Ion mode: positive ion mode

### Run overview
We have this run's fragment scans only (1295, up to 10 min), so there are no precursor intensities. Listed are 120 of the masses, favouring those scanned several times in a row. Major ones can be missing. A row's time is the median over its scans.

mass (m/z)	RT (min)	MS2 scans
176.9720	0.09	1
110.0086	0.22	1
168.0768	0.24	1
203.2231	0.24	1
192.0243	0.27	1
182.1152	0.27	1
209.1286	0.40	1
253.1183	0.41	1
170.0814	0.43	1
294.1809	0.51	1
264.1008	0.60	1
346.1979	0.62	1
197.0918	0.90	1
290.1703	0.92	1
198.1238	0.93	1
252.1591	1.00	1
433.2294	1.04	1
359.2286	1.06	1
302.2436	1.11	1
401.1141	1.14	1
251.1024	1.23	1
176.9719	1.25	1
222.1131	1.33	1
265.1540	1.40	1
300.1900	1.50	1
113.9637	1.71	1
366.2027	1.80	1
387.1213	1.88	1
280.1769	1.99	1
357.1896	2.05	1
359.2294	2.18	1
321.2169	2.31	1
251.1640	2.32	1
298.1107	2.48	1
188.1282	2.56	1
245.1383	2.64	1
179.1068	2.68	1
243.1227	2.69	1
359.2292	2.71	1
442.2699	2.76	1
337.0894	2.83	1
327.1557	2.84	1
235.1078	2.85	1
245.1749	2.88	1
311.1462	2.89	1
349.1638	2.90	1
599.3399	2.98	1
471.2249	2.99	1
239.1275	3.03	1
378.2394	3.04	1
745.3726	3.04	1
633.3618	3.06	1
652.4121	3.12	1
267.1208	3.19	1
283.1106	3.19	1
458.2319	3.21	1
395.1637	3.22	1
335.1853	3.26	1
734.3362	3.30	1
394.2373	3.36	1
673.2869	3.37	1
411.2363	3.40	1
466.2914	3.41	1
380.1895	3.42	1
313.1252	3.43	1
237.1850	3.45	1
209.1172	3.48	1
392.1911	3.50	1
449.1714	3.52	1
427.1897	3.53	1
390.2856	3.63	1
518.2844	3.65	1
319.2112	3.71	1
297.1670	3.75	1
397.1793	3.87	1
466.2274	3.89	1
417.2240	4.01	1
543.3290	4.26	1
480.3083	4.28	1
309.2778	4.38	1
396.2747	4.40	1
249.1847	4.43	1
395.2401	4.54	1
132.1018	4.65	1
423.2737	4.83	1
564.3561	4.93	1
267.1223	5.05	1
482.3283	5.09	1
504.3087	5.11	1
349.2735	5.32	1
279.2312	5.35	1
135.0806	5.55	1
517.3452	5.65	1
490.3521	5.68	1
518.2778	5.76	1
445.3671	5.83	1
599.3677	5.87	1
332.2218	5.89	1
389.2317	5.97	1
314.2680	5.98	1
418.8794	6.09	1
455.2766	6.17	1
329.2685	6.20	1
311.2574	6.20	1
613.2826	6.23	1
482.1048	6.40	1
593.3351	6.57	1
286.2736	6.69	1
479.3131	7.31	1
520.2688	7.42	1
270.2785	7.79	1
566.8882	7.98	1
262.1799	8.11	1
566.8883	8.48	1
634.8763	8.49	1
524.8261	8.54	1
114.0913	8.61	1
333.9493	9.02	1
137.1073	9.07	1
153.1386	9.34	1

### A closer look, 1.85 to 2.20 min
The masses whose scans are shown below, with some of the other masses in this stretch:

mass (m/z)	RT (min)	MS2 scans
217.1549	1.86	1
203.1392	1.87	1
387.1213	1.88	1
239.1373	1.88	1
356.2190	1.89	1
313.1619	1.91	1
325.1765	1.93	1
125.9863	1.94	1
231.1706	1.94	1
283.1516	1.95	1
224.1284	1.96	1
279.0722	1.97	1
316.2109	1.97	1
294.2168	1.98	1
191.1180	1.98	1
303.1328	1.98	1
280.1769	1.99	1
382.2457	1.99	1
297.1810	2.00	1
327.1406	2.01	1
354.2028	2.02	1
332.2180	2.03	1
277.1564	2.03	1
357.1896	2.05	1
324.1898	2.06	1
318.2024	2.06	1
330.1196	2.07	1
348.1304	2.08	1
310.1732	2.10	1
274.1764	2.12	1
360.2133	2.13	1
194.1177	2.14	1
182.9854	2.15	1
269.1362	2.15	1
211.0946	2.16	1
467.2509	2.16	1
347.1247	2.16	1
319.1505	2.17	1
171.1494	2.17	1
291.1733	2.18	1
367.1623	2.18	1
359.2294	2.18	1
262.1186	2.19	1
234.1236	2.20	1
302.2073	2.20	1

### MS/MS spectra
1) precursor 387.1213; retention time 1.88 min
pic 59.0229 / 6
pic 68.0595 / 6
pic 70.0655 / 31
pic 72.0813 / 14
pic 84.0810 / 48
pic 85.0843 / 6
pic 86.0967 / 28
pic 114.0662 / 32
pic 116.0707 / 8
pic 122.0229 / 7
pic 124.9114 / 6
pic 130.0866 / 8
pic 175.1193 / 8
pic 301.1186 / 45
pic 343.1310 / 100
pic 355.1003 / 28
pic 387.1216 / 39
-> Neutral losses: CO2 to 343.1310. By mass alone: 130.0866 C6H12NO2+, 116.0707 C5H10NO2+, 114.0662 C4H8N3O+, 86.0967 C5H12N+, 84.0810 C5H10N+, 72.0813 C4H10N+, 70.0655 C4H8N+. Often a marker: 86.0967 (leucine or isoleucine immonium), 84.0810 (lysine or pipecolate immonium), 70.0655 (proline immonium); isomers are possible.

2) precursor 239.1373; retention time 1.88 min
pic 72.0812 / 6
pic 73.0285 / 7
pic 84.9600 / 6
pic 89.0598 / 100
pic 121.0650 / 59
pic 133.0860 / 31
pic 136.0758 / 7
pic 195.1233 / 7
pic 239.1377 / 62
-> Best ion formula, uncertain: C10H20N2NaO3+. This ion alone may not settle the call.
Peak formulas, by exact mass: 72.0812 C4H10N+ loss of C6H10NNaO3; 73.0285 C3H5O2+ loss of C7H15N2NaO; 89.0598 C4H9O2+ loss of C6H11N2NaO; 121.0650 C8H9O+; 133.0860 C6H13O3+ loss of C4H7N2Na; 136.0758 C8H10NO+; 239.1377 C10H20N2NaO3+ precursor

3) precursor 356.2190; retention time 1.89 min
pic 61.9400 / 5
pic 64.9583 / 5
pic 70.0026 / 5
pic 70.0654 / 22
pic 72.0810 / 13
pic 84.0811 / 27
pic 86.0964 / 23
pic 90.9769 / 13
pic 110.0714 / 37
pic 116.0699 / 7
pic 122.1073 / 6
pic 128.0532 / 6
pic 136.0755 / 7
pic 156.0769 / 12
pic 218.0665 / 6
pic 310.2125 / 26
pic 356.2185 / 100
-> Ion C17H30N3O5+, likely [M+H]+ of C17H29N3O5; structure open. Class: Carboxylic acids and derivatives. A better scan would help confirm this.
Peak formulas, by exact mass: 70.0654 C4H8N+; 72.0810 C4H10N+; 84.0811 C5H10N+; 86.0964 C5H12N+; 110.0714 C5H8N3+; 116.0699 C5H10NO2+; 136.0755 C8H10NO+; 156.0769 C6H10N3O2+; 310.2125 C16H28N3O3+ loss of CH2O2; 356.2185 C17H30N3O5+ precursor

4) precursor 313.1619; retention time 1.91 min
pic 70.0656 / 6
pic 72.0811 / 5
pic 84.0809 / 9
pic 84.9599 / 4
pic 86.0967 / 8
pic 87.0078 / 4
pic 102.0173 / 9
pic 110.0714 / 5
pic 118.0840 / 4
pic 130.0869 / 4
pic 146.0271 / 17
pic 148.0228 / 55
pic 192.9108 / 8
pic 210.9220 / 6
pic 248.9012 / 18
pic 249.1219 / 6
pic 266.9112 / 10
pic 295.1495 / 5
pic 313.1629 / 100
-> By mass alone: 130.0869 C6H12NO2+, 110.0714 C5H8N3+, 87.0078 C3H3O3+, 86.0967 C5H12N+, 84.0809 C5H10N+, 72.0811 C4H10N+, 70.0656 C4H8N+. Often a marker: 84.0809 (lysine or pipecolate immonium); isomers are possible.

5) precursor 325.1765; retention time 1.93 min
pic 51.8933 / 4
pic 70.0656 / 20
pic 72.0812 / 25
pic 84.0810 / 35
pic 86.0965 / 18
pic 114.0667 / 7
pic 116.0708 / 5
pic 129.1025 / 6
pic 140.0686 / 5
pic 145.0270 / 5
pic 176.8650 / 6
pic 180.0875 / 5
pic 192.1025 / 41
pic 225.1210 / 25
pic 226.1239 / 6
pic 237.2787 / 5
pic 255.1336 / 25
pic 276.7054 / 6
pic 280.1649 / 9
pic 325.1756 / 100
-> Best ion formula, uncertain: C16H25N2O5+. The call may need more than this one scan.
Peak formulas, by exact mass: 70.0656 C4H8N+; 72.0812 C4H10N+; 84.0810 C5H10N+; 86.0965 C5H12N+; 116.0708 C5H10NO2+; 129.1025 C6H13N2O+ loss of C10H12O4; 180.0875 C6H14NO5+ loss of C10H11N; 192.1025 C11H14NO2+ loss of C5H11NO3; 255.1336 C12H19N2O4+ loss of C4H6O; 325.1756 C16H25N2O5+ precursor

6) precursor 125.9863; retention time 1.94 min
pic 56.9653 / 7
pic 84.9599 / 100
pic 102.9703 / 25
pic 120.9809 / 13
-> Probably not a sample metabolite as such: calcium adduct ion, CaC3H4NO2+.

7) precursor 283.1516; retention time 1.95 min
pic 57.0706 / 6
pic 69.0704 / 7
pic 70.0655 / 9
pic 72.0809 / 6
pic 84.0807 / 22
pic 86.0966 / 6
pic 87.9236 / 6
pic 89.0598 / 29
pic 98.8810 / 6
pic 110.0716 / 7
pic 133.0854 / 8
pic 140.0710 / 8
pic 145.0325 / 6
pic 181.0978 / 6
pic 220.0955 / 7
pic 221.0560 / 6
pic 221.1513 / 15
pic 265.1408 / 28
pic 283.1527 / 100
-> Neutral losses: H2O to 265.1408. By mass alone: 89.0598 C4H9O2+, 86.0966 C5H12N+, 84.0807 C5H10N+, 72.0809 C4H10N+, 70.0655 C4H8N+, 69.0704 C5H9+, 57.0706 C4H9+. Often a marker: 89.0598 (polyethylene glycol unit), 86.0966 (leucine or isoleucine immonium), 84.0807 (lysine or pipecolate immonium); isomers are possible.

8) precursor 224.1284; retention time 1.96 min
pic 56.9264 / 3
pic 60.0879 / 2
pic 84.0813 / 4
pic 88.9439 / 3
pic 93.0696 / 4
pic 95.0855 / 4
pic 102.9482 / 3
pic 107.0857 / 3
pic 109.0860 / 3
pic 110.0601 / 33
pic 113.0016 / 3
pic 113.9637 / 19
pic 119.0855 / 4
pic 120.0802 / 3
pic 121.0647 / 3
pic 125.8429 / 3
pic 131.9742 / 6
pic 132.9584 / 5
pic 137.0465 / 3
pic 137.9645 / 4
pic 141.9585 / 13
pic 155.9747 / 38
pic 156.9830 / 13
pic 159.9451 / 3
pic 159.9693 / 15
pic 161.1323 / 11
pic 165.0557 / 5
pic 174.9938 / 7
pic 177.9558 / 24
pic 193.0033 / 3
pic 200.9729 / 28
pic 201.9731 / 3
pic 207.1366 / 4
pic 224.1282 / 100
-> Best ion formula, uncertain: C12H18NO3+. A better scan would help confirm this.

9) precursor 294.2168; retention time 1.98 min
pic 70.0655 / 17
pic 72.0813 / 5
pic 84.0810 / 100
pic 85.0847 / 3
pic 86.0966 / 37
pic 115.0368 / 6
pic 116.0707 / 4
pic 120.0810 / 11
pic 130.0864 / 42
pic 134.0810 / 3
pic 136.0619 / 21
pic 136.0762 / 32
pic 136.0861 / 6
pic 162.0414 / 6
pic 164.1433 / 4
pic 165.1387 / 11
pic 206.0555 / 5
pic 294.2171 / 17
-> Best ion formula, uncertain: C16H28N3O2+.
Peak formulas, by exact mass: 70.0655 C4H8N+; 72.0813 C4H10N+; 84.0810 C5H10N+; 86.0966 C5H12N+; 120.0810 C8H10N+ loss of C8H18N2O2; 130.0864 C6H12NO2+ loss of C10H16N2; 136.0762 C8H10NO+ loss of C8H18N2O; 136.0861 C7H10N3+ loss of C9H18O2; 164.1433 C11H18N+ loss of C5H10N2O2; 165.1387 C10H17N2+ loss of C6H11NO2; 294.2171 C16H28N3O2+ precursor

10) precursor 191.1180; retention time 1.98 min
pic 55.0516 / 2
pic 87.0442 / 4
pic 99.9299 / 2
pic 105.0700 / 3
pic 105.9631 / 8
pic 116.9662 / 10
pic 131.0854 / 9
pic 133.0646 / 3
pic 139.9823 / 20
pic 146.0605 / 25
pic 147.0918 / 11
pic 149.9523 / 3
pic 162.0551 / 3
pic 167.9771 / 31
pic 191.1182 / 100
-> Best ion formula, uncertain: C11H15N2O+. Possibly formed in the source.

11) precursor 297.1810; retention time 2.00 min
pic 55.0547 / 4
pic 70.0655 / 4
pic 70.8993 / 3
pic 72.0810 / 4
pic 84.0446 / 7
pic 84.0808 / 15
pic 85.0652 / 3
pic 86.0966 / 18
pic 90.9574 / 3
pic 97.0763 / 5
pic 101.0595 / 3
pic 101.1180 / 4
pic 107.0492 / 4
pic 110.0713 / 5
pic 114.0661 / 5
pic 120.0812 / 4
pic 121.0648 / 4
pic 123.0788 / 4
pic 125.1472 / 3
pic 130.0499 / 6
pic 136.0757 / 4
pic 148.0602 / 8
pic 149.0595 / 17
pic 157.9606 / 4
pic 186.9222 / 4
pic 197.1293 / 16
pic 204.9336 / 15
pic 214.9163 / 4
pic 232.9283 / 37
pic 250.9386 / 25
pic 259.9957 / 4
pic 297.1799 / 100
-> Best ion formula, uncertain: C15H25N2O4+. The call may need more than this one scan.
Peak formulas, by exact mass: 55.0547 C4H7+; 70.0655 C4H8N+; 72.0810 C4H10N+; 84.0446 C4H6NO+; 84.0808 C5H10N+; 85.0652 C5H9O+; 86.0966 C5H12N+; 97.0763 C5H9N2+; 101.0595 C5H9O2+ loss of C10H16N2O2; 107.0492 C7H7O+ loss of C8H18N2O3; 120.0812 C8H10N+ loss of C7H15NO4; 121.0648 C8H9O+ loss of C7H16N2O3; 130.0499 C5H8NO3+ loss of C10H17NO; 136.0757 C8H10NO+ loss of C7H15NO3; 148.0602 C5H10NO4+ loss of C10H15N; 149.0595 C9H9O2+ loss of C6H16N2O2; 197.1293 C10H17N2O2+ loss of C5H8O2; 297.1799 C15H25N2O4+ precursor

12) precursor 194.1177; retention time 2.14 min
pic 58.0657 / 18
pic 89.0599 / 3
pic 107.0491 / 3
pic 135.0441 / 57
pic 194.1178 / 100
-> Tentatively (4-carboxyphenyl)methyl-trimethylazanium, C[N+](C)(C)Cc1ccc(C(=O)O)cc1 (C11H16NO2, [M]+).
Peak formulas, by exact mass: 58.0657 C3H8N+ loss of C8H8O2; 107.0491 C7H7O+ loss of C4H9NO; 135.0441 C8H7O2+ loss of C3H9N; 194.1178 C11H16NO2+ precursor
Structure candidates for C11H16NO2 [M]+, most likely first: (4-carboxyphenyl)methyl-trimethylazanium, C[N+](C)(C)Cc1ccc(C(=O)O)cc1, p=58%; (3-carboxyphenyl)methyl-trimethylazanium, C[N+](C)(C)Cc1cccc(C(=O)O)c1, p=6%; not listed, p=36%

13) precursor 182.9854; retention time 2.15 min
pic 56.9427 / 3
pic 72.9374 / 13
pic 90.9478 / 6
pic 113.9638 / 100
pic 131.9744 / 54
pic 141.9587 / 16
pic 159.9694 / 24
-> Reads as inorganic or metal-containing ion.

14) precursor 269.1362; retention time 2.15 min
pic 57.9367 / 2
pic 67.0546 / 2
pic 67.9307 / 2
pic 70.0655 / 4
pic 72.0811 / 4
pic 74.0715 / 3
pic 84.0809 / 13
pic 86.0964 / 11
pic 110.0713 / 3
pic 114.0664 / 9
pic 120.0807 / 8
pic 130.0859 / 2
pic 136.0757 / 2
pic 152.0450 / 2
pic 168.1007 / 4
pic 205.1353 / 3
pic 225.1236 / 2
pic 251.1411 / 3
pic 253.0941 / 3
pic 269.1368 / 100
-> By mass alone: 152.0450 C6H6N3O2+, 136.0757 C8H10NO+, 120.0807 C8H10N+, 110.0713 C5H8N3+, 86.0964 C5H12N+, 84.0809 C5H10N+, 74.0715 C2H8N3+, 72.0811 C4H10N+, 70.0655 C4H8N+, 67.0546 C5H7+. Often a marker: 136.0757 (tyrosine immonium), 120.0807 (phenylalanine immonium), 110.0713 (histidine immonium); isomers are possible.

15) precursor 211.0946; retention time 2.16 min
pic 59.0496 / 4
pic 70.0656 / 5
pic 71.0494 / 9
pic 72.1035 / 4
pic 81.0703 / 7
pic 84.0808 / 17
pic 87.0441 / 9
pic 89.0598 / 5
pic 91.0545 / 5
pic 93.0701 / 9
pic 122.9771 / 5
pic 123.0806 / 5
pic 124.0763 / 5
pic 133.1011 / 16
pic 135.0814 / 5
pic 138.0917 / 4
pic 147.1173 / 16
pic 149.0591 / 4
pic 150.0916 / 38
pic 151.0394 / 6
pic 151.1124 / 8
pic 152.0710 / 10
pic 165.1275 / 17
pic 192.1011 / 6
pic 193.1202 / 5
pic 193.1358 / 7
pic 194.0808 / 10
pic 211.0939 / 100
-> By mass alone: 152.0710 C8H10NO2+, 138.0917 C8H12NO+, 133.1011 C10H13+, 89.0598 C4H9O2+, 87.0441 C4H7O2+, 81.0703 C6H9+, 71.0494 C4H7O+, 70.0656 C4H8N+, 59.0496 C3H7O+.

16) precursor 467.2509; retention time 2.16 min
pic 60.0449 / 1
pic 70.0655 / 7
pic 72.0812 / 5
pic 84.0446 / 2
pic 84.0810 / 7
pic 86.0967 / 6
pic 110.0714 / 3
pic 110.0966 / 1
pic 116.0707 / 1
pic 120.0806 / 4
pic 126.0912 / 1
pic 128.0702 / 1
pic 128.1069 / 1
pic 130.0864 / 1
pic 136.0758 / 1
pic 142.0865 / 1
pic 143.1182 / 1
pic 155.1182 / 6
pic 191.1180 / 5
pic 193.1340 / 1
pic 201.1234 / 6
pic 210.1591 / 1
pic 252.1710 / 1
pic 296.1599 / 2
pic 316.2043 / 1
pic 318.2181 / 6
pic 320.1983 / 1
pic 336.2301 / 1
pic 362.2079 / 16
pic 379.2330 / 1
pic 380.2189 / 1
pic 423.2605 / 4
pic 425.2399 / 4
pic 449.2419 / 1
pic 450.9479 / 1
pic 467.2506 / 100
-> Best ion formula, uncertain: C22H35N4O7+. A better scan would help confirm this.
Peak formulas, by exact mass: 60.0449 C2H6NO+; 70.0655 C4H8N+; 72.0812 C4H10N+; 84.0446 C4H6NO+; 84.0810 C5H10N+; 86.0967 C5H12N+; 110.0714 C5H8N3+; 110.0966 C7H12N+; 116.0707 C5H10NO2+; 120.0806 C8H10N+; 126.0912 C7H12NO+; 128.0702 C6H10NO2+; 128.1069 C7H14NO+; 130.0864 C6H12NO2+; 136.0758 C8H10NO+; 142.0865 C7H12NO2+; 143.1182 C7H15N2O+; 155.1182 C8H15N2O+; 191.1180 C11H15N2O+; 193.1340 C11H17N2O+; 201.1234 C9H17N2O3+; 252.1710 C13H22N3O2+; 296.1599 C14H22N3O4+ loss of C8H13NO3; 318.2181 C18H28N3O2+ loss of C4H7NO5; 362.2079 C19H28N3O4+ loss of C3H7NO3; 379.2330 C19H31N4O4+ loss of C3H4O3; 380.2189 C19H30N3O5+ loss of C3H5NO2; 423.2605 C21H35N4O5+ loss of CO2; 425.2399 C20H33N4O6+ loss of C2H2O; 449.2419 C22H33N4O6+ loss of H2O; 467.2506 C22H35N4O7+ precursor

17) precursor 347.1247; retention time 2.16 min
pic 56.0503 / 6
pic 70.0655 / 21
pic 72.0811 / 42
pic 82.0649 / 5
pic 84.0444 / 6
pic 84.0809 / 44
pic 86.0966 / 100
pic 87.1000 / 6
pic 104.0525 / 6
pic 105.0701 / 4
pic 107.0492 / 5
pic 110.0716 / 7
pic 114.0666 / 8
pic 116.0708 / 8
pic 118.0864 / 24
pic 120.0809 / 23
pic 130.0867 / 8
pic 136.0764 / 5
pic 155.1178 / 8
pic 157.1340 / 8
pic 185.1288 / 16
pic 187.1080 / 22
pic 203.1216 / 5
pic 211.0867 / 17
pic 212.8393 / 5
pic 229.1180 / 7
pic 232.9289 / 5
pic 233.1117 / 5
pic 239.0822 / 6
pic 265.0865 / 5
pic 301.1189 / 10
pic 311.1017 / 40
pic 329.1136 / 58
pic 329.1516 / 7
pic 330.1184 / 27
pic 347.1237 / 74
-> Best ion formula, uncertain: C17H19N2O6+. A better scan would help confirm this.
Peak formulas, by exact mass: 56.0503 C3H6N+; 70.0655 C4H8N+; 72.0811 C4H10N+; 82.0649 C5H8N+; 84.0444 C4H6NO+; 84.0809 C5H10N+; 86.0966 C5H12N+; 105.0701 C8H9+; 107.0492 C7H7O+; 116.0708 C5H10NO2+; 118.0864 C5H12NO2+; 120.0809 C8H10N+; 130.0867 C6H12NO2+; 136.0764 C8H10NO+; 211.0867 C13H11N2O+ loss of C4H8O5; 239.0822 C14H11N2O2+ loss of C3H8O4; 301.1189 C16H17N2O4+ loss of CH2O2; 311.1017 C17H15N2O4+ loss of 2 H2O; 329.1136 C17H17N2O5+ loss of H2O; 347.1237 C17H19N2O6+ precursor

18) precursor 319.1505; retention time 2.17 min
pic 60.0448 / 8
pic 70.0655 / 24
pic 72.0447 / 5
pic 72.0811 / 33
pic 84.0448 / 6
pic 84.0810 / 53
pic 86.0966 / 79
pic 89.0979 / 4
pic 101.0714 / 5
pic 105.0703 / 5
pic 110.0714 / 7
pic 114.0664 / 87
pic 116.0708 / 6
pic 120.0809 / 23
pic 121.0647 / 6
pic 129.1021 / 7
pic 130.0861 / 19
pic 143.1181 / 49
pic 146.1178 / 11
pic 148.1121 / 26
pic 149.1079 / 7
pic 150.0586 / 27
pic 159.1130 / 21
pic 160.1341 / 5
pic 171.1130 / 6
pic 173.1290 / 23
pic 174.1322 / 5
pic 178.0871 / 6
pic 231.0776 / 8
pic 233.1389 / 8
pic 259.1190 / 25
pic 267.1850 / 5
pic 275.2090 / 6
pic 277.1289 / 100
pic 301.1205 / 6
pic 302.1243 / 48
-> Best ion formula, uncertain: C13H23N2O7+. The call may need more than this one scan.
Peak formulas, by exact mass: 60.0448 C2H6NO+; 70.0655 C4H8N+; 72.0447 C3H6NO+; 72.0811 C4H10N+; 84.0448 C4H6NO+; 84.0810 C5H10N+; 86.0966 C5H12N+; 101.0714 C4H9N2O+; 105.0703 C8H9+; 120.0809 C8H10N+ loss of C5H13NO7; 121.0647 C8H9O+ loss of C5H14N2O6; 129.1021 C6H13N2O+ loss of C7H10O6; 130.0861 C6H12NO2+ loss of C7H11NO5; 143.1181 C7H15N2O+ loss of C6H8O6; 146.1178 C7H16NO2+ loss of C6H7NO5; 148.1121 C10H14N+ loss of C3H9NO7; 149.1079 C9H13N2+ loss of C4H10O7; 159.1130 C7H15N2O2+ loss of C6H8O5; 160.1341 C8H18NO2+ loss of C5H5NO5; 171.1130 C8H15N2O2+ loss of C5H8O5; 173.1290 C8H17N2O2+ loss of C5H6O5; 178.0871 C10H12NO2+; 231.0776 C12H11N2O3+; 233.1389 C11H21O5+ loss of C2H2N2O2; 259.1190 C12H19O6+ loss of CH4N2O; 277.1289 C12H21O7+ loss of CH2N2; 302.1243 C13H20NO7+ loss of NH3

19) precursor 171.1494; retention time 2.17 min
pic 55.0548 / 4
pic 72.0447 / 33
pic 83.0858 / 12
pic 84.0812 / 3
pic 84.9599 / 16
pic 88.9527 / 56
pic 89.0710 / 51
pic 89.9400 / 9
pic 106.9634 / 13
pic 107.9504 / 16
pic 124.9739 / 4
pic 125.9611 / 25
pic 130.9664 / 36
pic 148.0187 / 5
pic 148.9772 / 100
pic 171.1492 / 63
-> Best ion formula, uncertain: C9H19N2O+. Much of the strong signal is not assigned to this ion.

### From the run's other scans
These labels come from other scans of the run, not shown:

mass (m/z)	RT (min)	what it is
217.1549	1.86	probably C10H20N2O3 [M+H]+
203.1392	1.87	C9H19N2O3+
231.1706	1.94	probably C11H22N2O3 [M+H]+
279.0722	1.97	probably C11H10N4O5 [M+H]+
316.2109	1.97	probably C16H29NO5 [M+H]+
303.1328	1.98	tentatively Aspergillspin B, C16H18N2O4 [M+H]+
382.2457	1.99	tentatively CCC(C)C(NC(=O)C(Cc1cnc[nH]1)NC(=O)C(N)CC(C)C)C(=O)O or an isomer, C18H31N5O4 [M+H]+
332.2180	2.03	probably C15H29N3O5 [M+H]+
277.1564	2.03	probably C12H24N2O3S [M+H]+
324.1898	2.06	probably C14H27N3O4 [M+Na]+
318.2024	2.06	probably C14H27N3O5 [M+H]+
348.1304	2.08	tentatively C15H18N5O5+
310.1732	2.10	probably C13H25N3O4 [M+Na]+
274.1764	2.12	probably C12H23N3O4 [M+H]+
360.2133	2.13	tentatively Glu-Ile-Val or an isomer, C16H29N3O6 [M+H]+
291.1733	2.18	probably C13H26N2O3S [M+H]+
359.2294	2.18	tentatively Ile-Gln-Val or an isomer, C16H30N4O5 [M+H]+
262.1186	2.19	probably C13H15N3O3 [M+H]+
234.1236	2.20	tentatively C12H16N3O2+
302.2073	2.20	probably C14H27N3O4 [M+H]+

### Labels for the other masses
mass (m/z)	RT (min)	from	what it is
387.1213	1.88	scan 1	unknown
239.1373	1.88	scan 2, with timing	probably [M+Na]+ of the molecule that gives 217.1549 (C10H20N2O3)
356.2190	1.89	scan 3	probably C17H29N3O5 [M+H]+
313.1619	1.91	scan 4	unknown
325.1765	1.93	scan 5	tentatively C16H25N2O5+
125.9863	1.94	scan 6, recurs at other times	probably a calcium adduct ion (perhaps background, or a peak's tail)
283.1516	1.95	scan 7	unknown
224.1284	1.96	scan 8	tentatively C12H18NO3+
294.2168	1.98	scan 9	tentatively C16H28N3O2+
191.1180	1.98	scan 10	tentatively C11H15N2O+
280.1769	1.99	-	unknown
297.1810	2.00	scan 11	tentatively C15H25N2O4+
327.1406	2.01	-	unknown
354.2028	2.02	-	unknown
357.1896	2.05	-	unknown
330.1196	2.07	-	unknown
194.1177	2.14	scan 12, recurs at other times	tentatively (4-carboxyphenyl)methyl-trimethylazanium, C11H16NO2 [M]+, usually a lab contaminant (perhaps background, or a peak's tail)
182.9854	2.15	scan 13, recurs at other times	probably an inorganic or metal-containing ion (perhaps background, or a peak's tail)
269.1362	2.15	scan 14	unknown
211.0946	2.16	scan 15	unknown
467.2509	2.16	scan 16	tentatively C22H35N4O7+
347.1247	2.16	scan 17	tentatively C17H19N2O6+
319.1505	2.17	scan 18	tentatively C13H23N2O7+
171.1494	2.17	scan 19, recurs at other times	tentatively C9H19N2O+ (the spectrum may be mixed) (perhaps background, or a peak's tail)
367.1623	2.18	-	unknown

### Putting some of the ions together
- At 1.86 min, 2 masses probably come from one molecule, C10H20N2O3: 217.1549 [M+H]+ and 239.1373 [M+Na]+.